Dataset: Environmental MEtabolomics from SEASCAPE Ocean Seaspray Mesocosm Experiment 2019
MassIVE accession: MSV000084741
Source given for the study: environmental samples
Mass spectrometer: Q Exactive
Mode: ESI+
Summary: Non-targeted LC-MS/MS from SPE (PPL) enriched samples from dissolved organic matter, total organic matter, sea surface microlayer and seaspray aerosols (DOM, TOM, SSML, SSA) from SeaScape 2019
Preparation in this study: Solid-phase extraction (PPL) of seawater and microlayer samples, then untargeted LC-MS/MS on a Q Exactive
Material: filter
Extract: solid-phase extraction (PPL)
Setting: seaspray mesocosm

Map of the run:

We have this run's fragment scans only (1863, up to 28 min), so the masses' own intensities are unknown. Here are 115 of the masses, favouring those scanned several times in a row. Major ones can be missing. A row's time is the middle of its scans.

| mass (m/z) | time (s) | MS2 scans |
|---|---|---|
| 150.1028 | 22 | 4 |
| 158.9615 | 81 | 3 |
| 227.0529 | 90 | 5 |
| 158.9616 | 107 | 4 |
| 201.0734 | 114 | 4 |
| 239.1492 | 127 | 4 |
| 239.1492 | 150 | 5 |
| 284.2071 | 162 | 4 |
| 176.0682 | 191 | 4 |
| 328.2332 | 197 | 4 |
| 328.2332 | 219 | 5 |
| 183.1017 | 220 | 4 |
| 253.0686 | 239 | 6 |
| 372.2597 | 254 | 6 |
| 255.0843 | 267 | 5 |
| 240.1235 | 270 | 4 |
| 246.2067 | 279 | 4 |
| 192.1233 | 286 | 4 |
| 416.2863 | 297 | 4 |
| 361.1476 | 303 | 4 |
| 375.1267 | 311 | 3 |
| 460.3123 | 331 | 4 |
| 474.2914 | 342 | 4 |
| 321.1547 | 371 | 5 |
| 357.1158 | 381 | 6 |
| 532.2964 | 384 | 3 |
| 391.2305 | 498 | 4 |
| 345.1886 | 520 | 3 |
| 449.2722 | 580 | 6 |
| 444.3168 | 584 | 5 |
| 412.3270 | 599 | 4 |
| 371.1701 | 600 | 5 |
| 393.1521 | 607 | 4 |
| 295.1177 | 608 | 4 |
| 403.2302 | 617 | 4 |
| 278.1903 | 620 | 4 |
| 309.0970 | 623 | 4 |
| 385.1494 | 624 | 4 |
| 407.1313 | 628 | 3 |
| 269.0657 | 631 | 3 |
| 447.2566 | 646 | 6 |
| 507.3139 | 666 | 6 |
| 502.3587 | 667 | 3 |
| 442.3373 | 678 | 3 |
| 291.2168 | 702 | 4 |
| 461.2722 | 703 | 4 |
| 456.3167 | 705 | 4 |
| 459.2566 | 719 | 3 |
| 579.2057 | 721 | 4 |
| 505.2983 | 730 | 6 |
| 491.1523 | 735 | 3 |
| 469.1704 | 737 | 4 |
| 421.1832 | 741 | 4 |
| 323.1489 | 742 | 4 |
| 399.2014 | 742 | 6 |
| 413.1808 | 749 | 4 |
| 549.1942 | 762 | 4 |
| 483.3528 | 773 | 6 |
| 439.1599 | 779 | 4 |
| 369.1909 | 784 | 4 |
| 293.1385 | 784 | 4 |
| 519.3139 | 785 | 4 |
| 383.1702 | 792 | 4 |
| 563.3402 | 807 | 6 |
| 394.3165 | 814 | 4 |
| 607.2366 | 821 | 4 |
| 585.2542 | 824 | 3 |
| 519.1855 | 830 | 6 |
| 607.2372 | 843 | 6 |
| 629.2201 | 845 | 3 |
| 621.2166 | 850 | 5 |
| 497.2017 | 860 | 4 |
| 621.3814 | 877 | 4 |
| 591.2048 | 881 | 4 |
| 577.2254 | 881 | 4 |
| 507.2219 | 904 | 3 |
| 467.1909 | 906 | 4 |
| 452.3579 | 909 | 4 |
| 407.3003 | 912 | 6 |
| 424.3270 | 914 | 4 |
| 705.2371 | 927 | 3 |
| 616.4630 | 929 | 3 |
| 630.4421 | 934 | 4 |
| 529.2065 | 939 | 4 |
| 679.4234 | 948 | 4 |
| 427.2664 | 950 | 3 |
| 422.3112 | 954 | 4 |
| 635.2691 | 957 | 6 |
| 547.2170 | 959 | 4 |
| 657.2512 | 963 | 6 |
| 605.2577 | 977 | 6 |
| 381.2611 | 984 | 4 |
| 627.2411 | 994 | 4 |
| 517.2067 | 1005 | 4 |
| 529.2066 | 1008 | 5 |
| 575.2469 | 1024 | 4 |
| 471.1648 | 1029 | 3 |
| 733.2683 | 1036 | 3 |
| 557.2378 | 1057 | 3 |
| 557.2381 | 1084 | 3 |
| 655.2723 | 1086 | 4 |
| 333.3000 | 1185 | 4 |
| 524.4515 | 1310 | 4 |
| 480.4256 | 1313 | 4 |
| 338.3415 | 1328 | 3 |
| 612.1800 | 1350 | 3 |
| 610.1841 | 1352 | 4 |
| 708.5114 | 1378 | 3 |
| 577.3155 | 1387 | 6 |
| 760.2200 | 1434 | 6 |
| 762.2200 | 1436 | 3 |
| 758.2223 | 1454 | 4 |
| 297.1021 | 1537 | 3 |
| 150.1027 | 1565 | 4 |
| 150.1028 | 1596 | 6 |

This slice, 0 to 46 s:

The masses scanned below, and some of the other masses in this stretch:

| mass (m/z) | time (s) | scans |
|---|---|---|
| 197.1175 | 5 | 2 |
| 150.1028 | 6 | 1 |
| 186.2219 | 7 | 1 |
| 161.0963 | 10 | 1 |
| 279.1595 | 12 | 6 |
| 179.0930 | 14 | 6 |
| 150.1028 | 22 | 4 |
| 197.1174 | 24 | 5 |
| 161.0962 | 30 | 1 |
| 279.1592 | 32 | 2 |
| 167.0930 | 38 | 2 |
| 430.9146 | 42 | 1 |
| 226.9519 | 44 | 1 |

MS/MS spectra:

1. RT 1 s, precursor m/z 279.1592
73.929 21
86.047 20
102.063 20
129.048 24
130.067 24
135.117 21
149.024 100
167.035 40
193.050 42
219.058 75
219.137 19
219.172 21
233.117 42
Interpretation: C16H23O4+; most likely C16H22O4 as [M+H]+. No structure assigned. Class: Benzene and substituted derivatives.
Assigned peaks:
135.117 C10H15+ loss of C6H8O4
149.024 C8H5O3+ loss of C8H18O
167.035 C8H7O4+ loss of C8H16
193.050 C10H9O4+ loss of C6H14
219.137 C14H19O2+ loss of C2H4O2
233.117 C14H17O3+ loss of C2H6O
Chance of each structure for C16H22O4 [M+H]+:
0.15 Diisobutyl phthalate, CC(C)COC(=O)c1ccccc1C(=O)OCC(C)C
0.06 4-octoxycarbonylbenzoic acid, CCCCCCCCOC(=O)c1ccc(C(=O)O)cc1
0.05 Octyl hydrogen phthalate, CCCCCCCCOC(=O)c1ccccc1C(=O)O
0.04 2-Methyl butyl propyl phthalate, CCCOC(=O)c1ccccc1C(=O)OCC(C)CC
0.70 not listed

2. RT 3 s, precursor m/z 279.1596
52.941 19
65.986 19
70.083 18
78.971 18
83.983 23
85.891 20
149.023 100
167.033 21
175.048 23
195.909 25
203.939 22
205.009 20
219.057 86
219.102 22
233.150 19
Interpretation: C16H23O4+; most likely C16H22O4 as [M+H]+. No structure assigned.

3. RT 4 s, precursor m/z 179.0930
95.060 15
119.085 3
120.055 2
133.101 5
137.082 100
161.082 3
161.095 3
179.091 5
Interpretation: C8H11N4O+; most likely C8H10N4O as [M+H]+. No structure assigned.
Assigned peaks:
95.060 C5H7N2+ loss of C3H4N2O
137.082 C6H9N4+ loss of C2H2O
179.091 C8H11N4O+ (precursor)

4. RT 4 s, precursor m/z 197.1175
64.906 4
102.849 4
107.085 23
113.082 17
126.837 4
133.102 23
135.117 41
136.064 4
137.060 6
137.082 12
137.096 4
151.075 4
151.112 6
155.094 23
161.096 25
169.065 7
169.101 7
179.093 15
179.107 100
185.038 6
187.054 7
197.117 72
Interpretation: Tentatively Loliolide, CC1(C)CC(O)CC2(C)OC(=O)C=C12 or a related isomer (C11H16O3, [M+H]+).
Assigned peaks:
107.085 C8H11+ loss of C3H6O3
133.102 C10H13+ loss of CH2O2 + H2O
135.117 C10H15+ loss of CH2O3
137.060 C8H9O2+ loss of C3H8O
151.075 C9H11O2+ loss of C2H6O
151.112 C10H15O+ loss of CH2O2
161.096 C11H13O+ loss of 2 H2O
179.107 C11H15O2+ loss of H2O
197.117 C11H17O3+ (precursor)
Chance of each structure for C11H16O3 [M+H]+:
0.41 Loliolide, CC1(C)CC(O)CC2(C)OC(=O)C=C12
0.59 not listed

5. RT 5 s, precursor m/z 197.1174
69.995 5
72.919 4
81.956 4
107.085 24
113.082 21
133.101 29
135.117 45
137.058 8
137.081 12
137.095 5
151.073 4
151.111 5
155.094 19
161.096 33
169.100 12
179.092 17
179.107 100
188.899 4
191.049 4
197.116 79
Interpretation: [M+H]+ of C11H16O3, probably Loliolide, CC1(C)CC(O)CC2(C)OC(=O)C=C12. This scan alone may not settle the call.
Assigned peaks:
107.085 C8H11+ loss of C3H6O3
133.101 C10H13+ loss of CH2O2 + H2O
135.117 C10H15+ loss of CH2O3
137.095 C9H13O+ loss of C2H4O2
151.111 C10H15O+ loss of CH2O2
161.096 C11H13O+ loss of 2 H2O
179.107 C11H15O2+ loss of H2O
197.116 C11H17O3+ (precursor)
Chance of each structure for C11H16O3 [M+H]+:
0.83 Loliolide, CC1(C)CC(O)CC2(C)OC(=O)C=C12
0.17 not listed

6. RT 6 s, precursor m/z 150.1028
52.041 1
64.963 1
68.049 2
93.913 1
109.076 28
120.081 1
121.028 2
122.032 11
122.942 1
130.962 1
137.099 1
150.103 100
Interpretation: Ion formula C8H12N3+; adduct and structure open. This scan alone may not settle the call.
Assigned peaks:
68.049 C4H6N+ loss of C4H6N2
109.076 C6H9N2+ loss of C2H3N
150.103 C8H12N3+ (precursor)

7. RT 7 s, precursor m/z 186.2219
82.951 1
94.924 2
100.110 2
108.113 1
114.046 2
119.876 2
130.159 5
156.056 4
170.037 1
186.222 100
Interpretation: Ion formula C12H28N+; adduct and structure open.

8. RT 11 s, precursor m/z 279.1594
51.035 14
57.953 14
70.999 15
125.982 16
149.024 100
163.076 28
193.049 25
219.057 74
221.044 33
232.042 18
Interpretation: C16H23O4+; most likely C16H22O4 as [M+H]+. No structure assigned.

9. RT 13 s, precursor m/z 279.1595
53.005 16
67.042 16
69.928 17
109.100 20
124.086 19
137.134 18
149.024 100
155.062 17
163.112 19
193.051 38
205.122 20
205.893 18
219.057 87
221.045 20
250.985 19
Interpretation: C16H23O4+; most likely C16H22O4 as [M+H]+. No structure assigned.

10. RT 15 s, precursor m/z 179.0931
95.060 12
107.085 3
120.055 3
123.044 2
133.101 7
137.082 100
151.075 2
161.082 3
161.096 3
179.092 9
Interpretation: C8H11N4O+; most likely C8H10N4O as [M+H]+. No structure assigned.
Assigned peaks:
95.060 C5H7N2+ loss of C3H4N2O
137.082 C6H9N4+ loss of C2H2O
179.092 C8H11N4O+ (precursor)

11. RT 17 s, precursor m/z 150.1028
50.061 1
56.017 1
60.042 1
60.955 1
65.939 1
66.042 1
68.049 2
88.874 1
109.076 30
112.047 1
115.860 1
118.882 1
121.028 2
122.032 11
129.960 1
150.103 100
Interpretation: Ion formula C8H12N3+; adduct and structure open. This scan alone may not settle the call.
Assigned peaks:
68.049 C4H6N+ loss of C4H6N2
109.076 C6H9N2+ loss of C2H3N
150.103 C8H12N3+ (precursor)

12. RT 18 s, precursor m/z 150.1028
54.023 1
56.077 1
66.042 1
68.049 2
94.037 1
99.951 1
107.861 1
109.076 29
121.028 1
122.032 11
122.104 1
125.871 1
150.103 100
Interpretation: Ion formula C8H12N3+; adduct and structure open. This scan alone may not settle the call.
Assigned peaks:
68.049 C4H6N+ loss of C4H6N2
109.076 C6H9N2+ loss of C2H3N
150.103 C8H12N3+ (precursor)

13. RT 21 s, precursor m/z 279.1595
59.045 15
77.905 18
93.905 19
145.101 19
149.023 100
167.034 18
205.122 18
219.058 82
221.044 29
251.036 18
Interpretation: C16H23O4+; most likely C16H22O4 as [M+H]+. No structure assigned.

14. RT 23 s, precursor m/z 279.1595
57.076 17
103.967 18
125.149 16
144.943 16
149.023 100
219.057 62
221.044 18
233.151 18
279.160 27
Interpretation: C16H23O4+; most likely C16H22O4 as [M+H]+. No structure assigned.

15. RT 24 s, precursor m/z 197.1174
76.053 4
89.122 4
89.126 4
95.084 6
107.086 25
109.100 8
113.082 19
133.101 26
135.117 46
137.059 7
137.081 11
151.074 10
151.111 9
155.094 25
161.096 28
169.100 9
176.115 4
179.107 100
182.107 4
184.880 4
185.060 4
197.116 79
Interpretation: Tentatively Loliolide, CC1(C)CC(O)CC2(C)OC(=O)C=C12 or a related isomer (C11H16O3, [M+H]+).
Assigned peaks:
107.086 C8H11+ loss of C3H6O3
109.100 C8H13+ loss of C3H4O3
133.101 C10H13+ loss of CH2O2 + H2O
135.117 C10H15+ loss of CH2O3
151.111 C10H15O+ loss of CH2O2
161.096 C11H13O+ loss of 2 H2O
179.107 C11H15O2+ loss of H2O
197.116 C11H17O3+ (precursor)
Chance of each structure for C11H16O3 [M+H]+:
0.41 Loliolide, CC1(C)CC(O)CC2(C)OC(=O)C=C12
0.59 not listed

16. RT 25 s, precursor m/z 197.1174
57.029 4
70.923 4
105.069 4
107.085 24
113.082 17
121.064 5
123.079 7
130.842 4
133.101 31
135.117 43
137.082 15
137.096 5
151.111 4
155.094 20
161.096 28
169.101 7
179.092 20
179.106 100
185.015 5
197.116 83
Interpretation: Tentatively Loliolide, CC1(C)CC(O)CC2(C)OC(=O)C=C12 or a related isomer (C11H16O3, [M+H]+).
Assigned peaks:
105.069 C8H9+ loss of C3H8O3
107.085 C8H11+ loss of C3H6O3
121.064 C8H9O+ loss of C3H8O2
133.101 C10H13+ loss of CH2O2 + H2O
135.117 C10H15+ loss of CH2O3
137.096 C9H13O+ loss of C2H4O2
151.111 C10H15O+ loss of CH2O2
161.096 C11H13O+ loss of 2 H2O
179.106 C11H15O2+ loss of H2O
197.116 C11H17O3+ (precursor)
Chance of each structure for C11H16O3 [M+H]+:
0.41 Loliolide, CC1(C)CC(O)CC2(C)OC(=O)C=C12
0.59 not listed

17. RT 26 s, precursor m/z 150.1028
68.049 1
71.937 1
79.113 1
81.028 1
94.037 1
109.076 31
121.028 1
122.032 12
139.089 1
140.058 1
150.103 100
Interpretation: Ion formula C8H12N3+; adduct and structure open. This scan alone may not settle the call.
Assigned peaks:
68.049 C4H6N+ loss of C4H6N2
109.076 C6H9N2+ loss of C2H3N
150.103 C8H12N3+ (precursor)

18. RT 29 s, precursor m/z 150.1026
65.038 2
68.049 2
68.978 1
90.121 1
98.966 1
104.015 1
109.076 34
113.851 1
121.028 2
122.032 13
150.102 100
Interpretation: Ion formula C8H12N3+; adduct and structure open. This scan alone may not settle the call.
Assigned peaks:
65.038 C5H5+ loss of C3H7N3
68.049 C4H6N+ loss of C4H6N2
109.076 C6H9N2+ loss of C2H3N
150.102 C8H12N3+ (precursor)

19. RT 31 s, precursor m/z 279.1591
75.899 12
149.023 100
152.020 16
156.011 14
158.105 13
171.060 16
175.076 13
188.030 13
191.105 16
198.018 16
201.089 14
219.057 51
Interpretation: C16H23O4+; most likely C16H22O4 as [M+H]+. No structure assigned.

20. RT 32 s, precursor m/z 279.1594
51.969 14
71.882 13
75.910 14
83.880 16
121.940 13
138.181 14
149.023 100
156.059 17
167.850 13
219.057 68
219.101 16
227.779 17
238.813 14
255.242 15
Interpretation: Ion formula C16H23O4+; adduct and structure open.

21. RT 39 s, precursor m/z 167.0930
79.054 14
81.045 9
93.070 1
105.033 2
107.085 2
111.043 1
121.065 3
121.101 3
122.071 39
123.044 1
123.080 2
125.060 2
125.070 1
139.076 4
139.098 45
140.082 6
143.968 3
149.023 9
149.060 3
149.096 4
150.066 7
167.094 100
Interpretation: C7H11N4O+; most likely C7H10N4O as [M+H]+. No structure assigned. Class: Diazines.
Assigned peaks:
81.045 C4H5N2+ loss of C3H6N2O
122.071 C6H8N3+ loss of CH3NO
139.098 C6H11N4+ loss of CO
140.082 C6H10N3O+ loss of HCN
150.066 C7H8N3O+ loss of NH3
167.094 C7H11N4O+ (precursor)
Chance of each structure for C7H10N4O [M+H]+:
0.49 4-amino-5-formamidomethyl-2-methylpyrimidine, Cc1ncc(CNC=O)c(N)n1
0.51 not listed

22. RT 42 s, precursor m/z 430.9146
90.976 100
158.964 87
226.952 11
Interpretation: Likely salt cluster ion.

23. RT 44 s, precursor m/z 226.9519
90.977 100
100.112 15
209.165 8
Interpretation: Likely salt cluster ion.

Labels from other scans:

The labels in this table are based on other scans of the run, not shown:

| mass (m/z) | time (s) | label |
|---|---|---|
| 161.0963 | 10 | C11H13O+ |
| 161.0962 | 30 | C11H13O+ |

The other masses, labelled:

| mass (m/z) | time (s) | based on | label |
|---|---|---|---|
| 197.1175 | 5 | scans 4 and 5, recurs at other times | likely Loliolide, C11H16O3 [M+H]+ (perhaps background, or a peak's tail) |
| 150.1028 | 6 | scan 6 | probably C8H12N3+ |
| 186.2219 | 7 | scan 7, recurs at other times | probably C12H28N+ (perhaps background, or a peak's tail) |
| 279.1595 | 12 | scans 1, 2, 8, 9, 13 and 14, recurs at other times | probably C16H22O4 [M+H]+ (perhaps background, or a peak's tail) |
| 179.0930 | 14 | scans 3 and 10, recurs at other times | probably C8H10N4O [M+H]+ (perhaps background, or a peak's tail) |
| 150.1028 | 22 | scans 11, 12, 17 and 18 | probably C8H12N3+ |
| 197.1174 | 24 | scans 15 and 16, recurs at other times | tentatively Loliolide or an isomer, C11H16O3 [M+H]+ (perhaps background, or a peak's tail) |
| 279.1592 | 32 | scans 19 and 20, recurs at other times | probably C16H22O4 [M+H]+ (perhaps background, or a peak's tail) |
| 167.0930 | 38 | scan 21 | probably C7H10N4O [M+H]+ |
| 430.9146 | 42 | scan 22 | probably a salt cluster ion |
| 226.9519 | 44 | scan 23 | probably a salt cluster ion |